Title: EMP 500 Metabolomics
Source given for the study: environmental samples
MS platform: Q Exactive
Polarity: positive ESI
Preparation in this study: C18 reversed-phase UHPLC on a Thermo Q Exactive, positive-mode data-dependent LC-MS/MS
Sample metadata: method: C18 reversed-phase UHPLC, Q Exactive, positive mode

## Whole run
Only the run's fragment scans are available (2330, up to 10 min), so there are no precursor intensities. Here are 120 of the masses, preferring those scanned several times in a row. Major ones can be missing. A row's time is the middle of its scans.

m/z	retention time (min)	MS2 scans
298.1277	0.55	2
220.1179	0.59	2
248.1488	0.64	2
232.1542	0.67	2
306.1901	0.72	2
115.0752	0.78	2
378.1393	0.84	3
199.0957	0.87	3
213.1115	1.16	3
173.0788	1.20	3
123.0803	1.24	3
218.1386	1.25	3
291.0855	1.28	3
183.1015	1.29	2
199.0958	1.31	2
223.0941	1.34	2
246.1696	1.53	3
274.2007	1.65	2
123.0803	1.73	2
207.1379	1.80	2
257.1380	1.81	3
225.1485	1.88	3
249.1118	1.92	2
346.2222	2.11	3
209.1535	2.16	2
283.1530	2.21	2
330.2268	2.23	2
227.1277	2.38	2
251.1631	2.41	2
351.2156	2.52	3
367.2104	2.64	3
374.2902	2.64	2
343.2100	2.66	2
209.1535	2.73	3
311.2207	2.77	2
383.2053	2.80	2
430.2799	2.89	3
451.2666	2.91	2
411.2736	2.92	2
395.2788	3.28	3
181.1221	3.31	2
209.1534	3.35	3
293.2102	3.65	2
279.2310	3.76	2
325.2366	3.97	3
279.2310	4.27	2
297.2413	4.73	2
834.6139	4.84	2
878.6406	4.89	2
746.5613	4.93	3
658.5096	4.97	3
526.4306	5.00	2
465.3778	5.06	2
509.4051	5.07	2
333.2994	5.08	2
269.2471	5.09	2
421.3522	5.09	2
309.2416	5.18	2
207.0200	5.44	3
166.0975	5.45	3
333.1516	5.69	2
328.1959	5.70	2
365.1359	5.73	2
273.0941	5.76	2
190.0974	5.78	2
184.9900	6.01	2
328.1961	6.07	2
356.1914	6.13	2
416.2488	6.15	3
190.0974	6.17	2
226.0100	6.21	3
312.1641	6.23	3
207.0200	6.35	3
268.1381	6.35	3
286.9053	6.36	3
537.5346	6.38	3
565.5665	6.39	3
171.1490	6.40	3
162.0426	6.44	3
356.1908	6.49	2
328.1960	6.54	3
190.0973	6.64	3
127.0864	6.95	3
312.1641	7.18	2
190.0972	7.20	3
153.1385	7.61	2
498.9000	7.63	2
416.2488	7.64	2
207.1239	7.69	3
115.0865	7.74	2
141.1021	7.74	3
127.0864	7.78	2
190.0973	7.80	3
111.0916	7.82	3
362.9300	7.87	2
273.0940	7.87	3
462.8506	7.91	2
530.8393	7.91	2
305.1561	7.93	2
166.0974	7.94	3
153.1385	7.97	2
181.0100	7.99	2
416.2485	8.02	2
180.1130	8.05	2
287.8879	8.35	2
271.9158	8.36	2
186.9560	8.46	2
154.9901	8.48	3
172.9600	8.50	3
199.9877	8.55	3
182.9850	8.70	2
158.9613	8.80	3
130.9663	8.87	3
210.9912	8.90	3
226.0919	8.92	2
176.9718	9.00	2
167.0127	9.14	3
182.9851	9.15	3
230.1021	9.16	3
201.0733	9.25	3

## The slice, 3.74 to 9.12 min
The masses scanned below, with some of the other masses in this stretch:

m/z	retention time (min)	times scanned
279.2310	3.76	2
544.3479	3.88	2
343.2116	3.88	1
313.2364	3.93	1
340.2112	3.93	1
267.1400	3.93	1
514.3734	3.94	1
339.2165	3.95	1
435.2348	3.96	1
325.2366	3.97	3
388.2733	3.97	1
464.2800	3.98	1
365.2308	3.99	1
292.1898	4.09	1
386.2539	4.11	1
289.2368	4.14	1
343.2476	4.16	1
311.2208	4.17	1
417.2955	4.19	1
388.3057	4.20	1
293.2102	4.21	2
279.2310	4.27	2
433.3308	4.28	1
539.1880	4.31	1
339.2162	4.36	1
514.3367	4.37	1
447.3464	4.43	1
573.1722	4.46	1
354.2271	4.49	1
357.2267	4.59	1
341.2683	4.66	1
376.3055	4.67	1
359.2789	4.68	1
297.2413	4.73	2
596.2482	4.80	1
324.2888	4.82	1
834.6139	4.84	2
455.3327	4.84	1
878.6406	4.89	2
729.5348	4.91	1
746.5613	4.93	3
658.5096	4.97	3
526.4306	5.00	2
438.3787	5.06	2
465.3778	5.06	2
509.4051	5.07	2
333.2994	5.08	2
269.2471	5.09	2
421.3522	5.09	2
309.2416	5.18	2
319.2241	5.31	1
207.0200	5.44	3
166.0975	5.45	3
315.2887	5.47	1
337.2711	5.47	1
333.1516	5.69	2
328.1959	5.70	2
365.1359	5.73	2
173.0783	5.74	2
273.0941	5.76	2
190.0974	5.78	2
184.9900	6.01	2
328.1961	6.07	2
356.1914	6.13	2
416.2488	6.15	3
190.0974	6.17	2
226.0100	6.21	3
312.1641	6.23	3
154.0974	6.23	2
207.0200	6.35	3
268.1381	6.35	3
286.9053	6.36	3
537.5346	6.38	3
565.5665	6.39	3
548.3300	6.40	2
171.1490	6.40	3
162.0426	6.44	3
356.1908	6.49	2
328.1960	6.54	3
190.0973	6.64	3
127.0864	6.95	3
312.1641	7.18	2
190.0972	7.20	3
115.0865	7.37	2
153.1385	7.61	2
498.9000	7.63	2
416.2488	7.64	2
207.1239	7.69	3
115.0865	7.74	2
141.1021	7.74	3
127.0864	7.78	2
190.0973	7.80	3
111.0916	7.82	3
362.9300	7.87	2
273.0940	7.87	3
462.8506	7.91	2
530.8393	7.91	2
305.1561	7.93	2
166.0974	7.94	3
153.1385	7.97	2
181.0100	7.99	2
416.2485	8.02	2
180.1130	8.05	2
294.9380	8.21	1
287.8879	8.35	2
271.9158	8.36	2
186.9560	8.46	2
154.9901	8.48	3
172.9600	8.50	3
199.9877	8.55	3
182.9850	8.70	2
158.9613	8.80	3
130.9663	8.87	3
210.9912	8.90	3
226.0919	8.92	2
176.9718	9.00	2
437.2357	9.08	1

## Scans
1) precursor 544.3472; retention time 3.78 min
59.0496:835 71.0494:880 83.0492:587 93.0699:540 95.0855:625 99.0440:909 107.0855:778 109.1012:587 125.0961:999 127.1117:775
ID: C28H50NO9+; most likely C28H46O9 as [M+NH4]+. No structure assigned. (p = 0.81)

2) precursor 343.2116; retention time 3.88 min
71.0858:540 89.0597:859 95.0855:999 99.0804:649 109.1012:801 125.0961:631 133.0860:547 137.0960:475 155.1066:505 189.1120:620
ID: C18H31O6+; most likely C18H30O6 as [M+H]+. No structure assigned. (p = 0.77)

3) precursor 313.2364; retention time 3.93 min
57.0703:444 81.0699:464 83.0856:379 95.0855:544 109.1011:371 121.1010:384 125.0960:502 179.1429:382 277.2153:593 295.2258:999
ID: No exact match. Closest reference: FA 18:3;O ([M+H]+ 295.2268), shifted by +18.0106 (+H2O). (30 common, 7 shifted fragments) That gives C18H33O4+. Suggests water added: a hydrated form, or a less dehydrated ion of the same compound. Treat the relationship as a lead only.

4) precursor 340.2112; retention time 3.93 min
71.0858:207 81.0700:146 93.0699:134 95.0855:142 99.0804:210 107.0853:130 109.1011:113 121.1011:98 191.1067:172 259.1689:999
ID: The ion is C18H30NO5+. (p = 0.99)

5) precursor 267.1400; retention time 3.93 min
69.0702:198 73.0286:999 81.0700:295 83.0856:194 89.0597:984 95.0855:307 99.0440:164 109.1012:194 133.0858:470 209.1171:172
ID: Small ions: 95.0855 C7H11+, 89.0597 C4H9O2+, 81.0700 C6H9+, 73.0286 C3H5O2+, 69.0702 C5H9+. Often a marker: 89.0597 (polyethylene glycol unit); isomers are possible.

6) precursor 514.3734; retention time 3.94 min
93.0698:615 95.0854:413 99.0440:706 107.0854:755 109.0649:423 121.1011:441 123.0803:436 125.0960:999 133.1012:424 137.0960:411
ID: Tentative composition C28H52NO7+. The call may need more than this one scan. (p = 0.57)

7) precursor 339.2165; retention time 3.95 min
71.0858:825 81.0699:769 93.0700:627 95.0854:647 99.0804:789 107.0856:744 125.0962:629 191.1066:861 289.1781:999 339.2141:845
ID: C19H31O5+; most likely C19H30O5 as [M+H]+. No structure assigned. (p = 0.84)

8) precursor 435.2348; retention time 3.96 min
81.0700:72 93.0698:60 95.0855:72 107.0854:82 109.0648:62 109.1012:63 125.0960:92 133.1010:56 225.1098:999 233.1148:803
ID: Small ions: 125.0960 C8H13O+, 109.1012 C8H13+, 107.0854 C8H11+, 95.0855 C7H11+, 81.0700 C6H9+. Tentative formulas, best first: C22H36NaO7+ 0.22.

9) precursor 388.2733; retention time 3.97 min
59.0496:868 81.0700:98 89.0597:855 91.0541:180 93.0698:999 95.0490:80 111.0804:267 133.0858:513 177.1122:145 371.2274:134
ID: Small ions: 133.0858 C6H13O3+, 111.0804 C7H11O+, 93.0698 C7H9+, 89.0597 C4H9O2+, 59.0496 C3H7O+. Often a marker: 133.0858 (polyethylene glycol unit), 89.0597 (polyethylene glycol unit); isomers are possible.

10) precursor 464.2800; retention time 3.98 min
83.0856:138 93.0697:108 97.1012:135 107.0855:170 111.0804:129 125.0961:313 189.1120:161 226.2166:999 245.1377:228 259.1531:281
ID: Small ions: 125.0961 C8H13O+, 111.0804 C7H11O+, 107.0855 C8H11+, 97.1012 C7H13+, 83.0856 C6H11+.

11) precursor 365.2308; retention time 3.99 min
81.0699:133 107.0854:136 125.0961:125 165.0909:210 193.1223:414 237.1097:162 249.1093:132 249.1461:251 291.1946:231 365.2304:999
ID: The ion is C21H33O5+. A better scan would help confirm this. (p = 0.91)

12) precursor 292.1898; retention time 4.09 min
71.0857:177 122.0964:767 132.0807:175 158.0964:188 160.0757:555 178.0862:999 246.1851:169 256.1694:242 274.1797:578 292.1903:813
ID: C17H26NO3+; most likely C17H25NO3 as [M+H]+. No structure assigned. (p = 0.82)

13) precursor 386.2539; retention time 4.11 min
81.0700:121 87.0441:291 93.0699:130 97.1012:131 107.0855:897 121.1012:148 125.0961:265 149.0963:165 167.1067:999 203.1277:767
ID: C20H36NO6+; most likely C20H32O6 as [M+NH4]+. No structure assigned. (p = 0.95)

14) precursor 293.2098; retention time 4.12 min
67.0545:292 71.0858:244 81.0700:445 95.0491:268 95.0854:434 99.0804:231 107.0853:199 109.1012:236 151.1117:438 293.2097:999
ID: The ion is C16H30NaO3+. Another ion of the same compound would help confirm this. (p = 0.91)

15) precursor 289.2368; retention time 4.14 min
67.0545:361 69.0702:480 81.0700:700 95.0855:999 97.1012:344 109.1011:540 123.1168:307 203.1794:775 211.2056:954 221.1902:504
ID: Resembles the [M+CH3OH+H]+ spectrum of Nephromopsic acid (CCCCCCCCCCCCCC1OC(=O)C(C)C1C(=O)O, m/z 359.2792); the precursor differs by -C4H6O. 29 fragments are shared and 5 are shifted. So [M+CH3OH+H]+ of C15H28O3. The link is tentative.

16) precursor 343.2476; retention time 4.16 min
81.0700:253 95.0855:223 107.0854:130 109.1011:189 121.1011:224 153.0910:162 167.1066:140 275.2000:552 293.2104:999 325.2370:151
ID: C19H35O5+; most likely C19H34O5 as [M+H]+. No structure assigned. (p = 0.91).
Structure candidates for C19H34O5 [M+H]+, most likely first:
- 13-Hydroxy-9-methoxy-10-oxo-11-octadecenoic acid, CCCCCC(O)C=CC(=O)C(CCCCCCCC(=O)O)OC (9%)
- none of these (91%)

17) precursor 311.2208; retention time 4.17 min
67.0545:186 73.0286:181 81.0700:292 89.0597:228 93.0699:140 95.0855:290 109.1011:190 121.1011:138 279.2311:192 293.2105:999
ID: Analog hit: FA 18:1;O2 | [M+H-H2O]+ | delta +13.9793 | +O -H2. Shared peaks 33, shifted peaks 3. Ion formula C18H31O4+. The scaffold is a hypothesis.

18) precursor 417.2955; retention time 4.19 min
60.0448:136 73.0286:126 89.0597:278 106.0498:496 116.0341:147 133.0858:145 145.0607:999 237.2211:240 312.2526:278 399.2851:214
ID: C21H41N2O6+; most likely C21H40N2O6 as [M+H]+. No structure assigned. (p = 0.97). Likely class: Carboxylic acids and derivatives.
Structure candidates for C21H40N2O6 [M+H]+, most likely first:
- CCCCCCCCCCCCCC(O)CC(=O)NCC(=O)NC(CO)C(=O)O (in silico) (15%)
- CC(C)CCCCCCCCCCC(O)CC(=O)NCC(=O)NC(CO)C(=O)O (in silico) (6%)
- none of these (79%)

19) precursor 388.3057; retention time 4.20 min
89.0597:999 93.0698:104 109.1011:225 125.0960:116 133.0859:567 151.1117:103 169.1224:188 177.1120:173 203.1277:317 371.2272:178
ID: C21H42NO5+; most likely C21H38O5 as [M+NH4]+. No structure assigned. (p = 0.91)

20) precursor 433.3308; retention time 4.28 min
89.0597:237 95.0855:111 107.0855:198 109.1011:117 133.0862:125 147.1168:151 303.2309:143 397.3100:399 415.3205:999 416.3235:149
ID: The ion is C27H45O4+. (p = 1.00) Likely class: Steroids and steroid derivatives.

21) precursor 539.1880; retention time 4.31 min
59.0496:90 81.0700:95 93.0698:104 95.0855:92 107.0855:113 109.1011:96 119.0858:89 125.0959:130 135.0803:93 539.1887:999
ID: C27H32NaO10+; most likely C27H32O10 as [M+Na]+. No structure assigned. (p = 0.91) Likely class: Benzene and substituted derivatives. Another ion of the same compound would help confirm this.

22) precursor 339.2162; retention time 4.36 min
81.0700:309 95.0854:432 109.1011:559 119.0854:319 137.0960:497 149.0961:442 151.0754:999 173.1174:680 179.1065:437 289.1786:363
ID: C19H31O5+; most likely C19H30O5 as [M+H]+. No structure assigned. (p = 0.82)

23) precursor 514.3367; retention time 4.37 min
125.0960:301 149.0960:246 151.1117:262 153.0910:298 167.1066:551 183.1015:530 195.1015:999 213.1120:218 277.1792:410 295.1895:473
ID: C27H48NO8+; most likely C27H44O8 as [M+NH4]+. No structure assigned. (p = 0.95)

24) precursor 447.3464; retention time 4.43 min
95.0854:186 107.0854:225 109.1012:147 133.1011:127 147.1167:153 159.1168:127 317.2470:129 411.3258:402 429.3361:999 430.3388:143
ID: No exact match. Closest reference: a known compound, CC(C)CCCC(C)C1CCC2C3CC4OC45CC(O)CCC5(C)C3CCC12C ([M+H]+ 403.3571), shifted by +43.9898 (+CO2). 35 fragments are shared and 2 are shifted. That gives C28H46O4 ([M+H]+). Probably a carboxyl group added; the site is not known. The scaffold is a hypothesis.

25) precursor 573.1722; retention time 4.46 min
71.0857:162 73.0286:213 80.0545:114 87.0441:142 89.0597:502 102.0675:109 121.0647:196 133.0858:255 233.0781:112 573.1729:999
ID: C30H30NaO10+; most likely C30H30O10 as [M+Na]+. No structure assigned. Another ion of the same compound would help confirm this. (p = 0.92)

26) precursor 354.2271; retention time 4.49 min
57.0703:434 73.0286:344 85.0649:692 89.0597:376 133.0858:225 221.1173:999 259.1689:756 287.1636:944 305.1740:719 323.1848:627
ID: C19H32NO5+; most likely C19H28O5 as [M+NH4]+. No structure assigned. (p = 0.90)

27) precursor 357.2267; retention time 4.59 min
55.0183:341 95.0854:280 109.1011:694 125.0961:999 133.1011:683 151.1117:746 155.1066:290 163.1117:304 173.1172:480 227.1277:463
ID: C19H33O6+; most likely C19H32O6 as [M+H]+. No structure assigned. (p = 0.85)

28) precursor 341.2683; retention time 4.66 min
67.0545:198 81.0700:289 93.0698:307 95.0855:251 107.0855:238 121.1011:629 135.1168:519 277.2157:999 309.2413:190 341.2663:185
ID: C20H37O4+; most likely C20H36O4 as [M+H]+. No structure assigned. (p = 0.86). Likely class: Fatty Acyls.
Structure candidates for C20H36O4 [M+H]+, most likely first:
- dimethyl (E)-octadec-9-enedioate, COC(=O)CCCCCCCC=CCCCCCCCC(=O)OC (30%)
- none of these (70%)

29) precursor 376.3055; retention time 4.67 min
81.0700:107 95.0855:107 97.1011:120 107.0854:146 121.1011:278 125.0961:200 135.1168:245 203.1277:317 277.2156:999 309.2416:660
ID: C20H42NO5+; most likely C20H38O5 as [M+NH4]+. No structure assigned. (p = 0.97) Likely class: Fatty Acyls.

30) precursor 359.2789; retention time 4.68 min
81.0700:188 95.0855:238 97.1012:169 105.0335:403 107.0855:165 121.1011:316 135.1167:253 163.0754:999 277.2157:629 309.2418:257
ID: Elutes with scan 29, and the two masses fit one molecule, C20H38O5, as [M+NH4]+ there and [M+H]+ here. The ion is then C20H39O5+.

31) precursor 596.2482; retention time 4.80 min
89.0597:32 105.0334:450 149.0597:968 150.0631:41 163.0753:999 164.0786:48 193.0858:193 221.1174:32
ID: C32H38NO10+; most likely C32H34O10 as [M+NH4]+. No structure assigned. (p = 0.90)

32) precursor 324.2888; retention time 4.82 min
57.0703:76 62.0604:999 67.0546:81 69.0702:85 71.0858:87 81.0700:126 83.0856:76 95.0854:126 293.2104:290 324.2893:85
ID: N-acylethanolamine; NAE 18:2; C20H37NO2; [M+H]+.

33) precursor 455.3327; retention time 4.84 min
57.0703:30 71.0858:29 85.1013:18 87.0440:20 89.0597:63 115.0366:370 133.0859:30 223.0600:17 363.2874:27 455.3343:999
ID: C24H48NaO6+; most likely C24H48O6 as [M+Na]+. No structure assigned. (p = 0.92)

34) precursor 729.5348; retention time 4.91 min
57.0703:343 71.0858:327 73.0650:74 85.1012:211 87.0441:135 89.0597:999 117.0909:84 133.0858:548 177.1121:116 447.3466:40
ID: C37H77O13+; most likely C37H76O13 as [M+H]+. No structure assigned. (p = 0.98) Likely class: Organooxygen compounds.

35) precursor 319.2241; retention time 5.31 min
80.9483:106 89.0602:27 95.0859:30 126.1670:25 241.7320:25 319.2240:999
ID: Tentative composition C18H32NaO3+.

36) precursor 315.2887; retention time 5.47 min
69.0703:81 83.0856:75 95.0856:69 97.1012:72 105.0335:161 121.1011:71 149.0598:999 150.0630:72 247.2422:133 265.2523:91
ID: C19H39O3+; most likely C19H38O3 as [M+H]+. No structure assigned.

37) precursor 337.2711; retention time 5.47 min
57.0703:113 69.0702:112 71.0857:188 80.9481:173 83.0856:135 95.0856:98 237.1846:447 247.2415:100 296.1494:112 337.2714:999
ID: Elutes with scan 36, and together they fit one molecule, C19H38O3, as [M+H]+ there and [M+Na]+ here. That would make the ion C19H38NaO3+.

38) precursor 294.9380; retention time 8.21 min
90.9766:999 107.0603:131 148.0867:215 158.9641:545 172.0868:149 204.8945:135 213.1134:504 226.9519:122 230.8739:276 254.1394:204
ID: Likely salt cluster ion. (p = 0.80)

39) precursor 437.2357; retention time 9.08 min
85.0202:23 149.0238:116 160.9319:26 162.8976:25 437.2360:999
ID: [M+Na]+ of C18H38O10, probably Nonaethylene glycol, OCCOCCOCCOCCOCCOCCOCCOCCOCCO. (p = 0.82) Likely class: Organooxygen compounds. Another ion of the same compound would help confirm this.

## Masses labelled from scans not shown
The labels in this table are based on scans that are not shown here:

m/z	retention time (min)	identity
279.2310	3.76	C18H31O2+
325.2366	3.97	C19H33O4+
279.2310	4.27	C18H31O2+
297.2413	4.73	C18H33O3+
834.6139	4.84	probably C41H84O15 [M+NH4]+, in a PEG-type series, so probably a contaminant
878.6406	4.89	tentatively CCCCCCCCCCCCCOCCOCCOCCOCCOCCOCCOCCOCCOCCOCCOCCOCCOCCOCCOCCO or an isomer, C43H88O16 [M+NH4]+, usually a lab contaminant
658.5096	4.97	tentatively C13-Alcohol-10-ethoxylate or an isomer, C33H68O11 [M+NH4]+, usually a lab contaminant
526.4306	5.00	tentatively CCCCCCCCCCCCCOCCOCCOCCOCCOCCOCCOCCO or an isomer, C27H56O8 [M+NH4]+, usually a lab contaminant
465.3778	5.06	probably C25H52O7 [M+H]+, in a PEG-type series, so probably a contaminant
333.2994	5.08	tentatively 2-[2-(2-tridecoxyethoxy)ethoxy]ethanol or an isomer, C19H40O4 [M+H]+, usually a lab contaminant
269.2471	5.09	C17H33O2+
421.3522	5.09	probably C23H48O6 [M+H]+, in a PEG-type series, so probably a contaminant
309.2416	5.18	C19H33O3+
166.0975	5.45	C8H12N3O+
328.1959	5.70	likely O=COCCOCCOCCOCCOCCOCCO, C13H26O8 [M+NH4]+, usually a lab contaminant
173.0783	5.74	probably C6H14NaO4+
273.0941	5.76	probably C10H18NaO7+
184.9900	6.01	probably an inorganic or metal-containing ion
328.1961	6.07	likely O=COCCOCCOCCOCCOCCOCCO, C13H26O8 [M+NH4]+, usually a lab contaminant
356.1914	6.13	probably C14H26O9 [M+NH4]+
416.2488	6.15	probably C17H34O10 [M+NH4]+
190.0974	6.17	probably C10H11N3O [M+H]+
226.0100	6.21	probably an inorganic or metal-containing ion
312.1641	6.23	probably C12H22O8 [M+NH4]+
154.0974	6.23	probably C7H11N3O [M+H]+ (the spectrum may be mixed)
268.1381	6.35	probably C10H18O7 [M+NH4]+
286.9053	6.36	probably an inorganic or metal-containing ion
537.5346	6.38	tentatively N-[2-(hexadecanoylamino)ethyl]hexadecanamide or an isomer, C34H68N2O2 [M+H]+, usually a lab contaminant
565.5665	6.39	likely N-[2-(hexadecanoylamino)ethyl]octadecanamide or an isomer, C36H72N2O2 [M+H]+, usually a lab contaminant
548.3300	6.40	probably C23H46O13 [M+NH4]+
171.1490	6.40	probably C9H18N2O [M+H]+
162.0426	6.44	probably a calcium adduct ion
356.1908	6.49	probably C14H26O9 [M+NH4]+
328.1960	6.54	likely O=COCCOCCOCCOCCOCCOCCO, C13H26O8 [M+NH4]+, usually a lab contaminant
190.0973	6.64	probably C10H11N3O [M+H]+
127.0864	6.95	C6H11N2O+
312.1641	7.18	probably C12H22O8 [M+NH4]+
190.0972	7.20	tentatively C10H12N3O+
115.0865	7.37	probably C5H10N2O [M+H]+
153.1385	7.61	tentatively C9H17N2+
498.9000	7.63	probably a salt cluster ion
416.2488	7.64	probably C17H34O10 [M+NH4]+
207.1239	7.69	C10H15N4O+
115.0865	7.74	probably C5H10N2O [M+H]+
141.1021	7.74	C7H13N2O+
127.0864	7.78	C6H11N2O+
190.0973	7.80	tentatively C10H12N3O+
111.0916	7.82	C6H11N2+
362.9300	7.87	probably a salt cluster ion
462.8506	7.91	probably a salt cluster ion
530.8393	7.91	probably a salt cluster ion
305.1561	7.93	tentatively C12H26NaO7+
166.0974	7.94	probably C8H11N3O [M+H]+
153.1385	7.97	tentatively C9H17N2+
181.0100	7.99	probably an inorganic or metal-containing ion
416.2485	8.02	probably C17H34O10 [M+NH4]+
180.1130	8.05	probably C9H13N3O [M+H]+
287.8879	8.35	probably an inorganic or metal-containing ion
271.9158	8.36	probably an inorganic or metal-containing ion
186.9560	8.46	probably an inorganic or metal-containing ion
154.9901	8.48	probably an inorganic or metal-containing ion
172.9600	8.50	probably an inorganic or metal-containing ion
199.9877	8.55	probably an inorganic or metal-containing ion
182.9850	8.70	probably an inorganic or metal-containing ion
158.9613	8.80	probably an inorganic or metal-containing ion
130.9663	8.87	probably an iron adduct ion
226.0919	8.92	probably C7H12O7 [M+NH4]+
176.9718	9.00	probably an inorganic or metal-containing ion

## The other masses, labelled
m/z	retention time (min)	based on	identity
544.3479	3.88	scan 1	probably C28H46O9 [M+NH4]+
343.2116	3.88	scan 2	probably C18H30O6 [M+H]+
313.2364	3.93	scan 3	C18H33O4+
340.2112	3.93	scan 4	C18H30NO5+
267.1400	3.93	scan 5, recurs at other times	unknown (perhaps background, or a peak's tail)
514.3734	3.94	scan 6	tentatively C28H52NO7+
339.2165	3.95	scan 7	probably C19H30O5 [M+H]+
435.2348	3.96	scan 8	unknown
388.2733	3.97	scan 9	unknown
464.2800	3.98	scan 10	unknown
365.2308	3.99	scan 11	probably C21H33O5+
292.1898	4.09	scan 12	probably C17H25NO3 [M+H]+
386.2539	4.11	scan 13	probably C20H32O6 [M+NH4]+
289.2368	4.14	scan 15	probably C15H28O3 [M+CH3OH+H]+
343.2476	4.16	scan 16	probably C19H34O5 [M+H]+
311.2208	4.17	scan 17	C18H31O4+
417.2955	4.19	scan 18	probably C21H40N2O6 [M+H]+
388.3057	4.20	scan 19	probably C21H38O5 [M+NH4]+
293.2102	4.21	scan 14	probably C16H30NaO3+
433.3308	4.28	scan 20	C27H45O4+
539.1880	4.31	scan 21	probably C27H32O10 [M+Na]+
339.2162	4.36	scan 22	probably C19H30O5 [M+H]+
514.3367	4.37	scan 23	probably C27H44O8 [M+NH4]+
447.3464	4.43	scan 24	probably C28H46O4 [M+H]+
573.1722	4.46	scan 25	probably C30H30O10 [M+Na]+
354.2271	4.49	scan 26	probably C19H28O5 [M+NH4]+
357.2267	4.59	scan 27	probably C19H32O6 [M+H]+
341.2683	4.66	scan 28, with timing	probably [M+H-H2O]+ of the molecule that gives 359.2789 (C20H38O5)
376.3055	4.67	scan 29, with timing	probably [M+NH4]+ of the molecule that gives 359.2789 (C20H38O5)
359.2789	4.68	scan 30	probably C20H38O5 [M+H]+
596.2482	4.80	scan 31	probably C32H34O10 [M+NH4]+
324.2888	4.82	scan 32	NAE 18:2, C20H37NO2 [M+H]+
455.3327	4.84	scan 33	probably C24H48O6 [M+Na]+
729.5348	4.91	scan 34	probably C37H76O13 [M+H]+, in a PEG-type series, so probably a contaminant
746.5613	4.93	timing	probably [M+NH4]+ of the molecule that gives 729.5348 (C37H76O13), in a PEG-type series, so probably a contaminant
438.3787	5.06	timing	probably [M+NH4]+ of the molecule that gives 421.3522 (C23H48O6), in a PEG-type series, so probably a contaminant
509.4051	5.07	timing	probably [M+H]+ of the molecule that gives 526.4306 (tentatively CCCCCCCCCCCCCOCCOCCOCCOCCOCCOCCOCCO or an isomer), usually a lab contaminant
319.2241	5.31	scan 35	tentatively C18H32NaO3+
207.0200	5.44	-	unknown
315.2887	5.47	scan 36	probably C19H38O3 [M+H]+
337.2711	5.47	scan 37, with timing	probably [M+Na]+ of the molecule that gives 315.2887 (C19H38O3)
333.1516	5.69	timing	probably [M+Na]+ of the molecule that gives 328.1959 (likely O=COCCOCCOCCOCCOCCOCCO), usually a lab contaminant
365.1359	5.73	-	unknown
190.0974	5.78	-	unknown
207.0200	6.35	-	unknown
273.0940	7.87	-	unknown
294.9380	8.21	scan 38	probably a salt cluster ion
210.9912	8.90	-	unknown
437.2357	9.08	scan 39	likely Nonaethylene glycol, C18H38O10 [M+Na]+, usually a lab contaminant

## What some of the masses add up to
- At 4.68 min, 3 masses probably come from one molecule, C20H38O5: 359.2789 [M+H]+, 376.3055 [M+NH4]+ and 341.2683 [M+H-H2O]+.
- At 4.91 min, 2 masses probably come from one molecule, C37H76O13, in a PEG-type series, so probably a contaminant: 729.5348 [M+H]+ and 746.5613 [M+NH4]+.
- At 5.00 min, 2 masses probably come from one molecule, tentatively CCCCCCCCCCCCCOCCOCCOCCOCCOCCOCCOCCO or an isomer (C27H56O8), usually a lab contaminant: 526.4306 [M+NH4]+ and 509.4051 [M+H]+.
- At 5.09 min, 2 masses probably come from one molecule, C23H48O6, in a PEG-type series, so probably a contaminant: 421.3522 [M+H]+ and 438.3787 [M+NH4]+.
- At 5.47 min, 2 masses probably come from one molecule, C19H38O3: 315.2887 [M+H]+ and 337.2711 [M+Na]+.
- At 5.70 min, 2 masses probably come from one molecule, likely O=COCCOCCOCCOCCOCCOCCO (C13H26O8), usually a lab contaminant: 328.1959 [M+NH4]+ and 333.1516 [M+Na]+.